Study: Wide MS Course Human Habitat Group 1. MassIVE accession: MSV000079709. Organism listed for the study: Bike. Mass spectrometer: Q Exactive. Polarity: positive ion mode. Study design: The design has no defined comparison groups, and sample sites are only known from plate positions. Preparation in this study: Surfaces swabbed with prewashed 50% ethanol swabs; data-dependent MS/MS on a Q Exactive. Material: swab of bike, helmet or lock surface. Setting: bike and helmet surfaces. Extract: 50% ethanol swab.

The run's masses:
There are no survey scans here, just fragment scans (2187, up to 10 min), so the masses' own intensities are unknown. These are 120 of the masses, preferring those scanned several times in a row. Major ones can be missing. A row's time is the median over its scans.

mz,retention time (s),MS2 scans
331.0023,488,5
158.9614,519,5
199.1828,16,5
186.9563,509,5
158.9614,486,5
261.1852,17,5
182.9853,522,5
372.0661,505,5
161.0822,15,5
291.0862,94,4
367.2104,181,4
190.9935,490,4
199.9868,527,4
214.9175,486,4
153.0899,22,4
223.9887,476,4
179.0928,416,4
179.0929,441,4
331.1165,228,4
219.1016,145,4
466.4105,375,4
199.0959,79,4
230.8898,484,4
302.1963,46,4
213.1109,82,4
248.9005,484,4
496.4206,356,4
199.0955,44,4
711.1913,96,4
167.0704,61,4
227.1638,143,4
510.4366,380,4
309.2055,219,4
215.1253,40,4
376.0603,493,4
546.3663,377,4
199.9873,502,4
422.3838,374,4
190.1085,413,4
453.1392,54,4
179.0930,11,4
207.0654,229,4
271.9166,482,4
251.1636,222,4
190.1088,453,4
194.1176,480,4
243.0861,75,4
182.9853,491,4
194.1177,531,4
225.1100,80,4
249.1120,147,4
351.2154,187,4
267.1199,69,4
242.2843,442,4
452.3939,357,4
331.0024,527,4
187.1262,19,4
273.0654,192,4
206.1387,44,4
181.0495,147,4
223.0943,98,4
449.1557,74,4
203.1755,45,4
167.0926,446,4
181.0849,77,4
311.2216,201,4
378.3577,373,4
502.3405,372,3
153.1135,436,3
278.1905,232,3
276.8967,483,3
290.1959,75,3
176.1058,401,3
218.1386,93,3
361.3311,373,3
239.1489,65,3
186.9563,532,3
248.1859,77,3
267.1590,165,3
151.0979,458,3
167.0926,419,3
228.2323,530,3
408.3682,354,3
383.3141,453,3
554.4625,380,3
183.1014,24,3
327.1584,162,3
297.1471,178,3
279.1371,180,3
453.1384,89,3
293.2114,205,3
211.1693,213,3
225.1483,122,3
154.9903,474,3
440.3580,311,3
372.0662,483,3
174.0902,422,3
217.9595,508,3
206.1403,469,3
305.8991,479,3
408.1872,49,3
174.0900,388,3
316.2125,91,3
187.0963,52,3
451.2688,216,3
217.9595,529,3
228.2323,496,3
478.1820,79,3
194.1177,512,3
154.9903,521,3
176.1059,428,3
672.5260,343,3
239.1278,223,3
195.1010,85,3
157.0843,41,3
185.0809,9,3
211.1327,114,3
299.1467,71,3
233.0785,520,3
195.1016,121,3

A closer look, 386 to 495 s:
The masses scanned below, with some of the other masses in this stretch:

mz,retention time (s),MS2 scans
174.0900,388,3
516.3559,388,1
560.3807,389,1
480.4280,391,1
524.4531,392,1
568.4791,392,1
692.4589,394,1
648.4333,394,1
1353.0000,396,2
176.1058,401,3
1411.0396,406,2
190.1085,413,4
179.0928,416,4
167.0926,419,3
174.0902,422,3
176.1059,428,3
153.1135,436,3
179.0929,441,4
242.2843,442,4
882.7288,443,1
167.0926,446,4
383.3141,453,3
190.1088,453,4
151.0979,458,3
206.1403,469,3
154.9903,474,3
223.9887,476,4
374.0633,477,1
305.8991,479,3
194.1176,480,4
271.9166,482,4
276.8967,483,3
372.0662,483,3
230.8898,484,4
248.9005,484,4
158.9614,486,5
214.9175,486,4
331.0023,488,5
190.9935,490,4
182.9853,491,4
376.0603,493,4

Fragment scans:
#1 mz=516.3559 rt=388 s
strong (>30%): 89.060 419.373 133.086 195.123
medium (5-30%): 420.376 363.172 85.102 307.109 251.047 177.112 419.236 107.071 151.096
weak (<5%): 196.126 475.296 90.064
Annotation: Tentatively CCCCCCCCCCCCCCCCOCCOCCOCCOCCOS(=O)(=O)O or a related isomer (C24H50O8S, [M+NH4]+). Likely class: Organic sulfuric acids and derivatives.
Peaks:
  85.102 C6H13+
  89.060 C4H9O2+
  107.071 C4H11O3+
  133.086 C6H13O3+
  151.096 C6H15O4+
  177.112 C8H17O4+
  195.123 C8H19O5+
  419.373 C24H51O5+

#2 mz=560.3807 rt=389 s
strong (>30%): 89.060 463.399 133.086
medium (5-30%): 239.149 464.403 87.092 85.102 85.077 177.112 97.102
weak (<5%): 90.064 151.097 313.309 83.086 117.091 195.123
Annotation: Tentatively CCCCCCCCCCCCCCCCOCCOCCOCCOCCOCCOS(=O)(=O)O or a related isomer (C26H54O9S, [M+NH4]+). Likely class: Organic sulfuric acids and derivatives.
Peaks:
  83.086 C6H11+
  85.102 C6H13+
  89.060 C4H9O2+
  97.102 C7H13+
  117.091 C6H13O2+
  133.086 C6H13O3+
  151.097 C6H15O4+
  177.112 C8H17O4+
  195.123 C8H19O5+
  239.149 C10H23O6+
  313.309 C20H41O2+
  463.399 C26H55O6+

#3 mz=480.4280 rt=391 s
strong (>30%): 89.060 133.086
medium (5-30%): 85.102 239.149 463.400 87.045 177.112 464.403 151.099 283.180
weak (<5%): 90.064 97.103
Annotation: Tentatively 2-[2-[2-[2-(2-hexadecoxyethoxy)ethoxy]ethoxy]ethoxy]ethanol, CCCCCCCCCCCCCCCCOCCOCCOCCOCCOCCO or a related isomer (C26H54O6, [M+NH4]+).
Peaks:
  85.102 C6H13+
  87.045 C4H7O2+
  239.149 C10H23O6+
  463.400 C26H55O6+

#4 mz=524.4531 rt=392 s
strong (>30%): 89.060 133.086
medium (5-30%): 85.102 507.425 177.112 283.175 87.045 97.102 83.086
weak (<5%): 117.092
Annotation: Tentatively CCCCCCCCCCCCCCCCOCCOCCOCCOCCOCCOCCO or a related isomer (C28H58O7, [M+NH4]+).
Peaks:
  83.086 C6H11+
  85.102 C6H13+
  87.045 C4H7O2+
  97.102 C7H13+
  283.175 C12H27O7+
  507.425 C28H59O7+

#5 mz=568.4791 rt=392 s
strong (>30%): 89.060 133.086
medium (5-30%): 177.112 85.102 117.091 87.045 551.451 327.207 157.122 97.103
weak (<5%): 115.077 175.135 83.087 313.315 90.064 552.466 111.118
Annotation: Tentatively CCCCCCCCCCCCCCCCOCCOCCOCCOCCOCCOCCOCCO or a related isomer (C30H62O8, [M+NH4]+). Likely class: Organooxygen compounds.
Peaks:
  85.102 C6H13+
  87.045 C4H7O2+
  117.091 C6H13O2+
  157.122 C9H17O2+
  551.451 C30H63O8+
Possible structures for C30H62O8 [M+NH4]+ (probability):
  CCCCCCCCCCCCCCCCOCCOCCOCCOCCOCCOCCOCCO 40%
  something else 60%

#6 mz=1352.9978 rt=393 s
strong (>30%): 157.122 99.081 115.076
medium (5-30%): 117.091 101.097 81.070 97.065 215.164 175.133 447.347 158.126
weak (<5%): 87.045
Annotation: Small ions: 157.122 C9H17O2+, 117.091 C6H13O2+, 115.076 C6H11O2+, 101.097 C6H13O+, 99.081 C6H11O+, 97.065 C6H9O+, 81.070 C6H9+.

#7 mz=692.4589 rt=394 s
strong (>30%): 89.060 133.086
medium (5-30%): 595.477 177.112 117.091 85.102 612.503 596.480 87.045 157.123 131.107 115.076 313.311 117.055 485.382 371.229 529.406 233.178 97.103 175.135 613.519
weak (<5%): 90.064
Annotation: Mass differences fit SO3 to 612.503. Small ions: 157.123 C9H17O2+, 133.086 C6H13O3+, 131.107 C7H15O2+, 117.091 C6H13O2+, 117.055 C5H9O3+, 115.076 C6H11O2+, 89.060 C4H9O2+, 87.045 C4H7O2+, 85.102 C6H13+.

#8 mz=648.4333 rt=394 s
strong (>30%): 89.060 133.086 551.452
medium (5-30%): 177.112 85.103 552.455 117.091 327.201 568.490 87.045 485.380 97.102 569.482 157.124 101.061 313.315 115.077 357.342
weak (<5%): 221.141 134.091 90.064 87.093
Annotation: C30H66NO11S+; most likely C30H62O11S as [M+NH4]+. No structure assigned.
Peaks:
  87.045 C4H7O2+
  89.060 C4H9O2+
  97.102 C7H13+
  117.091 C6H13O2+
  133.086 C6H13O3+
  177.112 C8H17O4+
  327.201 C14H31O8+
  551.452 C30H63O8+
Possible structures for C30H62O11S [M+NH4]+ (probability):
  CCCCCCCCCCCCCCCCOCCOCCOCCOCCOCCOCCOCCOS(=O)(=O)O 50%
  something else 50%

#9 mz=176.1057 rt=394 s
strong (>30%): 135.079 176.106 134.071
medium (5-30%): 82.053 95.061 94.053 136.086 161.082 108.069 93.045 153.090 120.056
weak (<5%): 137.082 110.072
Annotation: Small ions: 161.082 C8H9N4+, 134.071 C7H8N3+, 120.056 C6H6N3+.

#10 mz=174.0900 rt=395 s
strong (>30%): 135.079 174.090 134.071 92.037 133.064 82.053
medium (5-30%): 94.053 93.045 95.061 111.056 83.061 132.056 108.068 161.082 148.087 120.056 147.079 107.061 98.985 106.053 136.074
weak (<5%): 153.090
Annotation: Small ions: 161.082 C8H9N4+, 134.071 C7H8N3+, 132.056 C7H6N3+, 120.056 C6H6N3+, 107.061 C6H7N2+, 95.061 C5H7N2+.

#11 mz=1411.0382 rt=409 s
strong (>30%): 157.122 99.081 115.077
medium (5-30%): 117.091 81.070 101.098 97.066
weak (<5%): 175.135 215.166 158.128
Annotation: Small ions: 157.122 C9H17O2+, 117.091 C6H13O2+, 99.081 C6H11O+, 81.070 C6H9+.

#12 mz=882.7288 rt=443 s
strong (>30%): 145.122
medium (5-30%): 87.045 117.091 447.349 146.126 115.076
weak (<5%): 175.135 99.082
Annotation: Small ions: 145.122 C8H17O2+, 117.091 C6H13O2+, 115.076 C6H11O2+, 87.045 C4H7O2+.

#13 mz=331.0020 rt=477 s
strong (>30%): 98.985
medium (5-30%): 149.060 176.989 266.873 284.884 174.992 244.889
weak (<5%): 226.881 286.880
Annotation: Reads as inorganic or metal-containing ion.

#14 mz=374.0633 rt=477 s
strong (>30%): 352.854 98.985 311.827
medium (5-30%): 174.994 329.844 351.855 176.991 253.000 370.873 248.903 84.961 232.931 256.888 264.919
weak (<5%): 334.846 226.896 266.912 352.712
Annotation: Reads as inorganic or metal-containing ion.

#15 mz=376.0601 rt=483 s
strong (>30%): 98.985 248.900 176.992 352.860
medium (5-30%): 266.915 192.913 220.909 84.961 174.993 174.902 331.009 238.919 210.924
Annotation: Reads as inorganic or metal-containing ion.

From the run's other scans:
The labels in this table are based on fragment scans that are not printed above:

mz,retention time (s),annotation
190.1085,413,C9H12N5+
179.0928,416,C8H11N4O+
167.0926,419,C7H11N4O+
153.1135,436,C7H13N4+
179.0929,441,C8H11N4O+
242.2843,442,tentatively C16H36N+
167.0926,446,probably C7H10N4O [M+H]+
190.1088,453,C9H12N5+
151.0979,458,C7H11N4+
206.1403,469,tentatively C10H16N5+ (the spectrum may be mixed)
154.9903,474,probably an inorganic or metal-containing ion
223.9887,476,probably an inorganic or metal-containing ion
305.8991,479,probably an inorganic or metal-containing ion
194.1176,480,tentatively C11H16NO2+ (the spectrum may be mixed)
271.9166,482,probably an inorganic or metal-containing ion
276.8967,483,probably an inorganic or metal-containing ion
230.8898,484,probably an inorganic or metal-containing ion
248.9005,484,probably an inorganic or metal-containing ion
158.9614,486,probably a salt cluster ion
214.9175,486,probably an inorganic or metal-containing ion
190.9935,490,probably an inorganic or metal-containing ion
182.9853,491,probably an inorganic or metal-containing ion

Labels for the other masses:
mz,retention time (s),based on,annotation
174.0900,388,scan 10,unknown
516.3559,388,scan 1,"tentatively CCCCCCCCCCCCCCCCOCCOCCOCCOCCOS(=O)(=O)O or an isomer, C24H50O8S [M+NH4]+, usually a lab contaminant"
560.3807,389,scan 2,"tentatively CCCCCCCCCCCCCCCCOCCOCCOCCOCCOCCOS(=O)(=O)O or an isomer, C26H54O9S [M+NH4]+, usually a lab contaminant"
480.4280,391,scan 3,"tentatively 2-[2-[2-[2-(2-hexadecoxyethoxy)ethoxy]ethoxy]ethoxy]ethanol or an isomer, C26H54O6 [M+NH4]+, usually a lab contaminant"
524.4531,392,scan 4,"tentatively CCCCCCCCCCCCCCCCOCCOCCOCCOCCOCCOCCO or an isomer, C28H58O7 [M+NH4]+, usually a lab contaminant"
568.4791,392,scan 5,"tentatively CCCCCCCCCCCCCCCCOCCOCCOCCOCCOCCOCCOCCO or an isomer, C30H62O8 [M+NH4]+, usually a lab contaminant"
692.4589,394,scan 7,unknown
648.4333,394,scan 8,probably C30H62O11S [M+NH4]+
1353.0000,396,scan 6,unknown
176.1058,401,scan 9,unknown
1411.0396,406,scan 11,unknown
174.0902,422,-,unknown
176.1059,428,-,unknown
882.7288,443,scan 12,unknown
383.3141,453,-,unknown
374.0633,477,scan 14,probably an inorganic or metal-containing ion
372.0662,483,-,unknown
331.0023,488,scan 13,probably an inorganic or metal-containing ion
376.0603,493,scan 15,probably an inorganic or metal-containing ion